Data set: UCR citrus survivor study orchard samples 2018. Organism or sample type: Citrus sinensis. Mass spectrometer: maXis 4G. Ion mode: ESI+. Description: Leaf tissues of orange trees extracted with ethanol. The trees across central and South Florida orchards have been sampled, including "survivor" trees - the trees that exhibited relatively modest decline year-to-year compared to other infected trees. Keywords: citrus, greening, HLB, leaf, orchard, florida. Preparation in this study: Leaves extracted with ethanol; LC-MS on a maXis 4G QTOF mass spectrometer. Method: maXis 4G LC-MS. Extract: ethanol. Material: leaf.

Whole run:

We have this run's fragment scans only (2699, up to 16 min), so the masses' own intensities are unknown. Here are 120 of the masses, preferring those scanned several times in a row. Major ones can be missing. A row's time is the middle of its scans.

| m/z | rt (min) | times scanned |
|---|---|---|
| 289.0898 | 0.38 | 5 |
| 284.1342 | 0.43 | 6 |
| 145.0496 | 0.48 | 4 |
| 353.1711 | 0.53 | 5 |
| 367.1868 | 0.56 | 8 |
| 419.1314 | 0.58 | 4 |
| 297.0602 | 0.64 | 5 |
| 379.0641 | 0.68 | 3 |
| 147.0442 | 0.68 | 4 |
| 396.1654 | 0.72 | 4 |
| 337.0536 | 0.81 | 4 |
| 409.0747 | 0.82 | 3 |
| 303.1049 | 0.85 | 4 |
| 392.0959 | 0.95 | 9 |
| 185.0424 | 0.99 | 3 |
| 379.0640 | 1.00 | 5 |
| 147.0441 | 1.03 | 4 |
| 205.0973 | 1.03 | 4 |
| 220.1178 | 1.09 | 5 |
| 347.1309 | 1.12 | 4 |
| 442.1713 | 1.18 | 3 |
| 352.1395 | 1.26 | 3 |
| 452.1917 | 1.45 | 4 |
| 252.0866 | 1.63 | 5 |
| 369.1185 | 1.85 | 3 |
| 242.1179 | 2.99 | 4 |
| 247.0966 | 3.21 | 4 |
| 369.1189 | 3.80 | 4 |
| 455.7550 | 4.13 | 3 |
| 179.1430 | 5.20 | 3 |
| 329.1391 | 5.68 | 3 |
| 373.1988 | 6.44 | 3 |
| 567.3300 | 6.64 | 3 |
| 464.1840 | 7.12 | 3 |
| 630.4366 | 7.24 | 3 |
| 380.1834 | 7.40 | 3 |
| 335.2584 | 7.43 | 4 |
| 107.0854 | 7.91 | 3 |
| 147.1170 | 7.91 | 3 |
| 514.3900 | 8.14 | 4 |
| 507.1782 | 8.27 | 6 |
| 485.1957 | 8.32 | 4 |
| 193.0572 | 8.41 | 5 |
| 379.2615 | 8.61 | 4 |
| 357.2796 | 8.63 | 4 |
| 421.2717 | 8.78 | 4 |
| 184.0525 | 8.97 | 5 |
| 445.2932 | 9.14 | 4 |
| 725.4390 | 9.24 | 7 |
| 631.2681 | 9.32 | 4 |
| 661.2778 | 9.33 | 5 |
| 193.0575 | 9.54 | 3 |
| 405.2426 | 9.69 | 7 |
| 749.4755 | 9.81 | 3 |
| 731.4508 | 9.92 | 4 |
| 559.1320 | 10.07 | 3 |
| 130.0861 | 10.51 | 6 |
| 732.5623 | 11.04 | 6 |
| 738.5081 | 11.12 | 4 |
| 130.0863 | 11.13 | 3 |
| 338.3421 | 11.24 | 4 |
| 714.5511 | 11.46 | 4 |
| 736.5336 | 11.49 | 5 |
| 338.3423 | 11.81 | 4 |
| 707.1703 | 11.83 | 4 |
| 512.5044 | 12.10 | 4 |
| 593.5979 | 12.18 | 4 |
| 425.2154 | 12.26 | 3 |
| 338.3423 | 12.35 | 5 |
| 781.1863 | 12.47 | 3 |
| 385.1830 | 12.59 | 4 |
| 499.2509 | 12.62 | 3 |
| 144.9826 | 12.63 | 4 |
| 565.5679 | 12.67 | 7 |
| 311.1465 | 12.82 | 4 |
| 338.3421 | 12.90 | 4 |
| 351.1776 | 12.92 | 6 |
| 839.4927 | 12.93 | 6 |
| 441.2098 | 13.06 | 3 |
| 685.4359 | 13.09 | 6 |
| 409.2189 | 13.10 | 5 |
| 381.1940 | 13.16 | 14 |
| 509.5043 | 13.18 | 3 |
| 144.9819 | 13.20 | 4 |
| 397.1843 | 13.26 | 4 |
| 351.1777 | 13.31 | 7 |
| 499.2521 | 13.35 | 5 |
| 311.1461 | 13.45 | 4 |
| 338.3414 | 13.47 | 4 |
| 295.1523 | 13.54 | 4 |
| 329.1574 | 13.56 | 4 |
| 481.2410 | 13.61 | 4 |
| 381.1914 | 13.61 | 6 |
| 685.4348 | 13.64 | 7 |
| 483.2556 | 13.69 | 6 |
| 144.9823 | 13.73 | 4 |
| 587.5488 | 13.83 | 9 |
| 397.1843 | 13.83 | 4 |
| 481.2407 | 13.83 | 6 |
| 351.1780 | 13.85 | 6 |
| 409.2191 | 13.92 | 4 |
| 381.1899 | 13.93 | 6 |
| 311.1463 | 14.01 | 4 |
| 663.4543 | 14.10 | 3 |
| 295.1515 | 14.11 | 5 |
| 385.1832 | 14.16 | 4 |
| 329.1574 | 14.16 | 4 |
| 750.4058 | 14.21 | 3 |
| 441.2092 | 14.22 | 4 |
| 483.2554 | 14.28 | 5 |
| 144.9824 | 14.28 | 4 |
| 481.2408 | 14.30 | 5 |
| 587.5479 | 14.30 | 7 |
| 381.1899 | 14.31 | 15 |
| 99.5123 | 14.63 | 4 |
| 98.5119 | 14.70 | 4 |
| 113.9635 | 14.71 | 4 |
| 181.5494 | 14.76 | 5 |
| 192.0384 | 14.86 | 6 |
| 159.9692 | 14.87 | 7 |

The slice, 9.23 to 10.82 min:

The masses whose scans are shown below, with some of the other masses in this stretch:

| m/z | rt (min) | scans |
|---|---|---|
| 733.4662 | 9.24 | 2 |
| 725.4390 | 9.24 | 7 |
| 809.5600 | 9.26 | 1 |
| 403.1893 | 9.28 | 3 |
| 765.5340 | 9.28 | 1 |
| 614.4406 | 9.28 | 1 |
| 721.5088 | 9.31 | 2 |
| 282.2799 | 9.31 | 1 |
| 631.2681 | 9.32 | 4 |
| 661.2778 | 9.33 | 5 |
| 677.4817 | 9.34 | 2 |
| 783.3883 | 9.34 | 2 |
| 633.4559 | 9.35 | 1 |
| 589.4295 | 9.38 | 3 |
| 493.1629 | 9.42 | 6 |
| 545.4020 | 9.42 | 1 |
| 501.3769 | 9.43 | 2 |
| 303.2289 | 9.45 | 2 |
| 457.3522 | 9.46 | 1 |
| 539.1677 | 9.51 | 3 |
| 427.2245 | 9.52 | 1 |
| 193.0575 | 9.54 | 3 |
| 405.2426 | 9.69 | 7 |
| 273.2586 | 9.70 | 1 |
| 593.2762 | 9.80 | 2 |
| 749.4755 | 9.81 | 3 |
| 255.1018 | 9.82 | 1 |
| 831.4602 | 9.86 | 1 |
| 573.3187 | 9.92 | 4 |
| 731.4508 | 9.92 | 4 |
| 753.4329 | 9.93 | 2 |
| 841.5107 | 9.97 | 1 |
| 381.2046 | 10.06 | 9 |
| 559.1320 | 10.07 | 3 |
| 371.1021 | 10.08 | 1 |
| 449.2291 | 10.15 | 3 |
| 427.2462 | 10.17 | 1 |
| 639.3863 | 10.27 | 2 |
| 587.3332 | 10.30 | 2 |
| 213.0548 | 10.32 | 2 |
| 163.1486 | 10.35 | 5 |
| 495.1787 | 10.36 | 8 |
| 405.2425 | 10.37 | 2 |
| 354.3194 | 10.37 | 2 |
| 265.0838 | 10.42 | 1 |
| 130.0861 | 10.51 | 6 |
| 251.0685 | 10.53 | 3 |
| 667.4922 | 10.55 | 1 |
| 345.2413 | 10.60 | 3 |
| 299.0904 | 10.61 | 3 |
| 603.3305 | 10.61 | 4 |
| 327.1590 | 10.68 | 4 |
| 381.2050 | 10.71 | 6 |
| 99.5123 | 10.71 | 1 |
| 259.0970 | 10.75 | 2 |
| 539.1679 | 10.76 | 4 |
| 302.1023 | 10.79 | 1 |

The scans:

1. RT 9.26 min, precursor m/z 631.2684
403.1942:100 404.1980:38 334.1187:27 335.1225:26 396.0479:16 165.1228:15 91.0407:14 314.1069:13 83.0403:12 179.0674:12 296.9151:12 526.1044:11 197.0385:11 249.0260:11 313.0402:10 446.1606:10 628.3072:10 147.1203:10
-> Tentative composition C38H40NaO7+. This scan alone may not settle the call.

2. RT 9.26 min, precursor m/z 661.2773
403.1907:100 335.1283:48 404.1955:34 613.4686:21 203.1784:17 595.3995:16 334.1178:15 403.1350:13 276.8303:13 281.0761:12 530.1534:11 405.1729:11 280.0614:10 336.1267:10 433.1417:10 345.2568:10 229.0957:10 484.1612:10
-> Likely formula C39H42O8 ([M+Na]+, ion C39H42NaO8+). This scan alone may not settle the call. Confidence 0.77.
Peak assignments:
- 334.1178 C19H19NaO4+•
- 335.1283 C21H19O4+
- 403.1907 C26H27O4+

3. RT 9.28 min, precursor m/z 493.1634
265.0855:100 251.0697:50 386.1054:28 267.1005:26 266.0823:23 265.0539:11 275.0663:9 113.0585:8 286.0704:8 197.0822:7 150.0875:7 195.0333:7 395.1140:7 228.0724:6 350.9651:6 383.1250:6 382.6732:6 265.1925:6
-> Likely formula C29H26O6 ([M+Na]+, ion C29H26NaO6+). This scan alone may not settle the call. Confidence 0.75.
Peak assignments:
- 251.0697 C16H11O3+
- 265.0855 C17H13O3+
- 383.1250 C23H20NaO4+

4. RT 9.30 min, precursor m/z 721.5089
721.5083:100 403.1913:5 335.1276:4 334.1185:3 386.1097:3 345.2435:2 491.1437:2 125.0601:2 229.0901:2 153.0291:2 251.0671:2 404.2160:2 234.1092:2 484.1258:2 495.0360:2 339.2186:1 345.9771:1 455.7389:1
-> Small ions: 153.0291 C6H5N2O3+, 125.0601 C7H9O2+.

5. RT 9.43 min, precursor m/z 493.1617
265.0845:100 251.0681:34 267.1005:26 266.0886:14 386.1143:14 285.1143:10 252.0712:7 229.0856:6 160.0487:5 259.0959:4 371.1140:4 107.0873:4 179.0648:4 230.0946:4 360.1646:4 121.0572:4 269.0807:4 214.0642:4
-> Likely formula C29H26O6 ([M+Na]+, ion C29H26NaO6+). Confidence 0.76.
Peak assignments:
- 229.0856 C14H13O3+
- 251.0681 C14H12NaO3+
- 259.0959 C15H15O4+
- 265.0845 C15H14NaO3+

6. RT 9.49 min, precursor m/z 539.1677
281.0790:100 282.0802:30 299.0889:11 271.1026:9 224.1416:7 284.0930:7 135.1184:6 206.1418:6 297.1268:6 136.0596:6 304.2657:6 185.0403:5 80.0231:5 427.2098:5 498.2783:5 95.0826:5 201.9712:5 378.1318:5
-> Composition C30H28NaO8+; not identified further. Confidence 0.96.
Peak assignments:
- 281.0790 C15H14NaO4+
- 297.1268 C22H17O+
- 299.0889 C15H16NaO5+

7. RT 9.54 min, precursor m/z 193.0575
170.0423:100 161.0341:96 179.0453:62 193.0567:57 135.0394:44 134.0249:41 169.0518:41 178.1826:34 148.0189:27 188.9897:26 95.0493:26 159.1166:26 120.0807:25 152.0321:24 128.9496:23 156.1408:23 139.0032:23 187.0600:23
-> Small ions: 95.0493 C6H7O+.

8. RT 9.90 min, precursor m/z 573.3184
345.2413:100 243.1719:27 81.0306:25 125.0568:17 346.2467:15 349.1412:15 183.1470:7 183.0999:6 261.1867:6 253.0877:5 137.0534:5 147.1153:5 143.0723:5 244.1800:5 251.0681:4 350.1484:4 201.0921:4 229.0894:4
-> Tentative composition C34H46NaO6+. Confidence 0.57.
Peak assignments:
- 81.0306 C3H6NaO+
- 125.0568 C5H10NaO2+
- 183.0999 C8H16NaO3+
- 243.1719 C15H24NaO+
- 251.0681 C14H12NaO3+
- 349.1412 C20H22NaO4+

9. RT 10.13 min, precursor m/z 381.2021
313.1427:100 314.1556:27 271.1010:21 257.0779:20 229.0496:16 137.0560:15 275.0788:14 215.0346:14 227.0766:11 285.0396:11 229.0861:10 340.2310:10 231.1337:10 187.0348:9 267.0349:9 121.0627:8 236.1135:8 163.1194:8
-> Tentative composition C22H30NaO4+. This scan alone may not settle the call.

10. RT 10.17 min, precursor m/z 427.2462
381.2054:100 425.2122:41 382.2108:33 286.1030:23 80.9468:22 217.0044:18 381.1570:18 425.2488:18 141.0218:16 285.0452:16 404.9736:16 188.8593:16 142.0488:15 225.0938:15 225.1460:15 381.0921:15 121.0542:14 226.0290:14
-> Tentative composition C24H36NaO5+. Much of the strong signal is not assigned to this ion.

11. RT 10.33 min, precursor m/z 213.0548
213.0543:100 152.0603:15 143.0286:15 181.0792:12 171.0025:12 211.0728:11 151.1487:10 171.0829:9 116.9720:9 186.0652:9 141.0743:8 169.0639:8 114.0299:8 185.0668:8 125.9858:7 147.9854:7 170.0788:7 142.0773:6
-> Tentative composition C13H9O3+. This scan alone may not settle the call.

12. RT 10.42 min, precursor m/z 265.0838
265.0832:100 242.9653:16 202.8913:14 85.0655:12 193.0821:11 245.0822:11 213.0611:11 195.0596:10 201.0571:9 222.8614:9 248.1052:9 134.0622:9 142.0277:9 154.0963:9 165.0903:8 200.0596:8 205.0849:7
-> Composition C15H14NaO3+; not identified further. This ion alone may not settle the call.

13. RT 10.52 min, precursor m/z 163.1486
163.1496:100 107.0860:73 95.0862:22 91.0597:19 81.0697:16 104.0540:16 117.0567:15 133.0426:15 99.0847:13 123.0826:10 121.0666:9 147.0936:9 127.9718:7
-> Tentative composition C12H19+.

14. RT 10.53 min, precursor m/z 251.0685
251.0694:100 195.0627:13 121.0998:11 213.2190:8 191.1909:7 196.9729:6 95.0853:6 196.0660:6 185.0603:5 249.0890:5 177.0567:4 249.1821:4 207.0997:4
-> Tentative composition C14H12NaO3+. This ion alone may not settle the call.

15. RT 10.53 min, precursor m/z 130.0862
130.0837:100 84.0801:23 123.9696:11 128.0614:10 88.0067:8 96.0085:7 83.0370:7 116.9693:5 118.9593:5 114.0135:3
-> Losses from the precursor: CH2O2 to 84.0801. Small ions: 84.0801 C5H10N+.

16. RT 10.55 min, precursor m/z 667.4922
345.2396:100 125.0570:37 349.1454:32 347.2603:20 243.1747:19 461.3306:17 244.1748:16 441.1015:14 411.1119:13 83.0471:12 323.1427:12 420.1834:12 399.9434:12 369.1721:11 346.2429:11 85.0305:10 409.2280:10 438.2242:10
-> Tentative composition C40H68NaO6+.

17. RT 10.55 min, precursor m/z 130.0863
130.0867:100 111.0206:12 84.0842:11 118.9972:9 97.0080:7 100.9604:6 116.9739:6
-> Composition C6H12NO2+; not identified further.

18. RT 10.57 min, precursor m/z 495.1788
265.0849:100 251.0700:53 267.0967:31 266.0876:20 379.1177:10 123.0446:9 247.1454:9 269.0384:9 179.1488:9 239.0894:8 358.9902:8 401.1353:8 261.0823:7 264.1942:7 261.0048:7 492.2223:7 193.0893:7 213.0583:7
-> Small ions: 123.0446 C7H7O2+. Candidate ion formulas, none certain: C23H31N2O8S+ 0.08.

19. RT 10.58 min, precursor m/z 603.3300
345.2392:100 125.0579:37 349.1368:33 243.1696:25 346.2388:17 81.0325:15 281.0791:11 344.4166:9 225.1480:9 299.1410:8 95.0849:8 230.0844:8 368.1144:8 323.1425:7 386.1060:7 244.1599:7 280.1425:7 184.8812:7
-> Small ions: 95.0849 C7H11+.

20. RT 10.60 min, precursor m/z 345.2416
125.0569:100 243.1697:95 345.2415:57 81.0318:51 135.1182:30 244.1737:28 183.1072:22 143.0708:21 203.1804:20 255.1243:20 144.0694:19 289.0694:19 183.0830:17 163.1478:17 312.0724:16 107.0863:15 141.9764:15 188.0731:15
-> Tentative composition C20H34NaO3+. This scan alone may not settle the call.

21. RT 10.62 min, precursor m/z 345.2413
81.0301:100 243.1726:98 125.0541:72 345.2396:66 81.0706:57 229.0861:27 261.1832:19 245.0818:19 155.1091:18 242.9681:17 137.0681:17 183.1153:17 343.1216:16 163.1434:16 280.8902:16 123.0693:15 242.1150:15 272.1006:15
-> Tentative composition C20H34NaO3+. This scan alone may not settle the call.

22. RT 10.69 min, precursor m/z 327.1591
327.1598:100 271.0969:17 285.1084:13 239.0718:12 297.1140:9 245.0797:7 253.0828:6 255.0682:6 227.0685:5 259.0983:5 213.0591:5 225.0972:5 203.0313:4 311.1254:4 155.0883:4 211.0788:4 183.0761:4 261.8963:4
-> Composition C20H23O4+; not identified further. This scan alone may not settle the call.

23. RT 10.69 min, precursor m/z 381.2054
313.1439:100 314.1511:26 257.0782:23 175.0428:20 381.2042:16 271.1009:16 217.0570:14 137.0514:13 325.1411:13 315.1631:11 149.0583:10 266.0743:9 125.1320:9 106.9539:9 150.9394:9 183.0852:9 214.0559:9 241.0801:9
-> Tentative composition C22H30NaO4+. This scan alone may not settle the call.

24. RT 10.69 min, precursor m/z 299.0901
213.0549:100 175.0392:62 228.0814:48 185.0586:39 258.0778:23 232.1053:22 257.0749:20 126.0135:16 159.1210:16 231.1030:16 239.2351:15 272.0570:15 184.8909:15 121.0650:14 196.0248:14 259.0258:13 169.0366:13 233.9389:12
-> Tentative composition C17H15O5+. May be an in-source fragment. Much of the strong signal is not assigned to this ion.

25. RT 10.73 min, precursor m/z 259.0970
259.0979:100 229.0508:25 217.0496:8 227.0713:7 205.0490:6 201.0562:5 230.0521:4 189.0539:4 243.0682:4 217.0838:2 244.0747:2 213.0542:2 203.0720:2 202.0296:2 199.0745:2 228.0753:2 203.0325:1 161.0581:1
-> Tentative composition C15H15O4+. May be an in-source fragment. Confidence 0.90.
Peak assignments:
- 189.0539 C11H9O3+
- 199.0745 C13H11O2+
- 205.0490 C11H9O4+
- 213.0542 C13H9O3+
- 217.0496 C12H9O4+
- 227.0713 C14H11O3+
- 229.0508 C13H9O4+
- 259.0979 C15H15O4+ precursor

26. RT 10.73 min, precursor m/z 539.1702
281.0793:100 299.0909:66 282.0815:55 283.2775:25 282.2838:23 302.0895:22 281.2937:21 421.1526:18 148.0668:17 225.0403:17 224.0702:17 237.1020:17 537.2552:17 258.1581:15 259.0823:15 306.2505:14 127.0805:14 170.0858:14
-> Composition C30H28NaO8+; not identified further. This scan alone may not settle the call. Much of the strong signal is not assigned to this ion.

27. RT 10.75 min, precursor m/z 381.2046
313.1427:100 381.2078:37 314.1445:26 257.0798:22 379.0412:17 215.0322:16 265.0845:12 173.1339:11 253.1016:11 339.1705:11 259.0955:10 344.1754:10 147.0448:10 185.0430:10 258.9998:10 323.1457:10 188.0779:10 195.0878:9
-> Tentative composition C22H30NaO4+. This scan alone may not settle the call.

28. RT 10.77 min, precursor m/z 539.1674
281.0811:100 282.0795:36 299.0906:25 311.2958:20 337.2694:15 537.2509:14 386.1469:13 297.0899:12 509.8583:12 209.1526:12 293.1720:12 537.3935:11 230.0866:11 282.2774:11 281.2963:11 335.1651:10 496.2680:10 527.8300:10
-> Tentative composition C30H28NaO8+.

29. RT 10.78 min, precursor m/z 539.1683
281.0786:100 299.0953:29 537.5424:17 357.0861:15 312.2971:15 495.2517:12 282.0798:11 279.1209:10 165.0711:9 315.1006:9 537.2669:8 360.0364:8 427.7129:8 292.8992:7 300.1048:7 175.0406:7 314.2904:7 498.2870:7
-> Composition C30H28NaO8+; not identified further.

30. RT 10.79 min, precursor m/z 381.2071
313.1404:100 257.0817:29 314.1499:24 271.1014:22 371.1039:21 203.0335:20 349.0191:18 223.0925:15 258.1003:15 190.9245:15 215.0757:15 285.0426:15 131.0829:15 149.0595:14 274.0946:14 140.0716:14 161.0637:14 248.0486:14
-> Tentative composition C24H29O4+. This scan alone may not settle the call. Much of the strong signal is not assigned to this ion.

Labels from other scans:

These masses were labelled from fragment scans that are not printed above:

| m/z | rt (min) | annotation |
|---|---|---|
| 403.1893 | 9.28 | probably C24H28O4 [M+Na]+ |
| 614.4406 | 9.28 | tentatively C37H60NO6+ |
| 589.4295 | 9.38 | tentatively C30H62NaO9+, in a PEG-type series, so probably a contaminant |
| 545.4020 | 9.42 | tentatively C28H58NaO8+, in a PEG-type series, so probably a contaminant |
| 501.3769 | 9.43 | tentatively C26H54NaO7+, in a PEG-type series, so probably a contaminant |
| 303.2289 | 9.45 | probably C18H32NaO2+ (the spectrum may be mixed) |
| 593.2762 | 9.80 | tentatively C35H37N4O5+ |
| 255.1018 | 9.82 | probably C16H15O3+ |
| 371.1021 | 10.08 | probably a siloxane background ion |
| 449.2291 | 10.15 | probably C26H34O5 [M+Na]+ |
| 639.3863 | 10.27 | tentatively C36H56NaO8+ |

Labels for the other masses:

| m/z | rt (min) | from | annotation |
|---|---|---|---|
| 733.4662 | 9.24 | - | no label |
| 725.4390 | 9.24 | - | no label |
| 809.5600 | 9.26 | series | likely an ethoxylated polymer, one of a series 44.026 Da apart in neutral mass |
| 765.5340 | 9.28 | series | likely an ethoxylated polymer, one of a series 44.026 Da apart in neutral mass |
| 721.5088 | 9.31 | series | likely an ethoxylated polymer, one of a series 44.026 Da apart in neutral mass |
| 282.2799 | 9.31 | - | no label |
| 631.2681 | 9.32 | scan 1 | tentatively C38H40NaO7+ |
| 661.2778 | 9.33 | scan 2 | probably C39H42O8 [M+Na]+ |
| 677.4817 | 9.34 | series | likely an ethoxylated polymer, one of a series 44.026 Da apart in neutral mass |
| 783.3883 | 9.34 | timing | probably [2M+Na]+ of the molecule that gives 403.1893 (C24H28O4) |
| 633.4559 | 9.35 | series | likely an ethoxylated polymer, one of a series 44.026 Da apart in neutral mass |
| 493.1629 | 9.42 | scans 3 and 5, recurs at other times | probably C29H26O6 [M+Na]+ (perhaps background, or a peak's tail) |
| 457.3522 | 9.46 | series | likely an ethoxylated polymer, one of a series 44.026 Da apart in neutral mass |
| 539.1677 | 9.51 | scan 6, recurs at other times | C30H28NaO8+ (perhaps background, or a peak's tail) |
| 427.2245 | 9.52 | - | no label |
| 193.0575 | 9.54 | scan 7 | no label |
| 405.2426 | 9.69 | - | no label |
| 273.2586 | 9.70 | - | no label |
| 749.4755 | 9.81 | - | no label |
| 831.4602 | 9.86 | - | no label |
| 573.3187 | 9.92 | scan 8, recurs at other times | tentatively C34H46NaO6+ (perhaps background, or a peak's tail) |
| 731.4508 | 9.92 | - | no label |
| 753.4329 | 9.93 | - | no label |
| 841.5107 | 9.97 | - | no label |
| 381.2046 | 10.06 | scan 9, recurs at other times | tentatively C22H30NaO4+ (perhaps background, or a peak's tail) |
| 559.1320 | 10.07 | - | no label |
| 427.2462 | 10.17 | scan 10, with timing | tentatively C24H36NaO5+ (the spectrum may be mixed), though it may just be [M+H]+ of the molecule that gives 449.2291 (C26H34O5) |
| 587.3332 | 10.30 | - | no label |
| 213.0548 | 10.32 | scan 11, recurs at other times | tentatively C13H9O3+ (perhaps background, or a peak's tail) |
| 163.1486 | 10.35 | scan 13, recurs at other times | tentatively C12H19+ (perhaps background, or a peak's tail) |
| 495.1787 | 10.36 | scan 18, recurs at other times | no label (perhaps background, or a peak's tail) |
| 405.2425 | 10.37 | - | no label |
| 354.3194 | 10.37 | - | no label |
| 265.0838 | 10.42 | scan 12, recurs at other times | probably C15H14NaO3+ (perhaps background, or a peak's tail) |
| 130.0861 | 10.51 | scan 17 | probably C6H12NO2+ |
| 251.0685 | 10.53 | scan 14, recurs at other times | tentatively C14H12NaO3+ (perhaps background, or a peak's tail) |
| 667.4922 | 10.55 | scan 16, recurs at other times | tentatively C40H68NaO6+ (perhaps background, or a peak's tail) |
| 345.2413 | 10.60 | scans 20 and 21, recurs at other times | tentatively C20H34NaO3+ (perhaps background, or a peak's tail) |
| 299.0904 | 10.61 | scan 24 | tentatively C17H15O5+ (the spectrum may be mixed) |
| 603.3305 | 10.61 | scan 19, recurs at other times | no label (perhaps background, or a peak's tail) |
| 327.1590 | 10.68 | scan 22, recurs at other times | probably C20H23O4+ (perhaps background, or a peak's tail) |
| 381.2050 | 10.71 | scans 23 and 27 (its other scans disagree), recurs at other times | tentatively C22H30NaO4+ (perhaps background, or a peak's tail) |
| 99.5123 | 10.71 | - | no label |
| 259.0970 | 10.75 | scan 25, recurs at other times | tentatively C15H15O4+ (perhaps background, or a peak's tail) |
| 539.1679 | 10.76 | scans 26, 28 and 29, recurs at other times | probably C30H28NaO8+ (the spectrum may be mixed) (perhaps background, or a peak's tail) |
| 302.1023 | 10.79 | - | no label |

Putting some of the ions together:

- At 9.28 min, 2 masses probably come from one molecule, C24H28O4: 403.1893 [M+Na]+ and 783.3883 [2M+Na]+.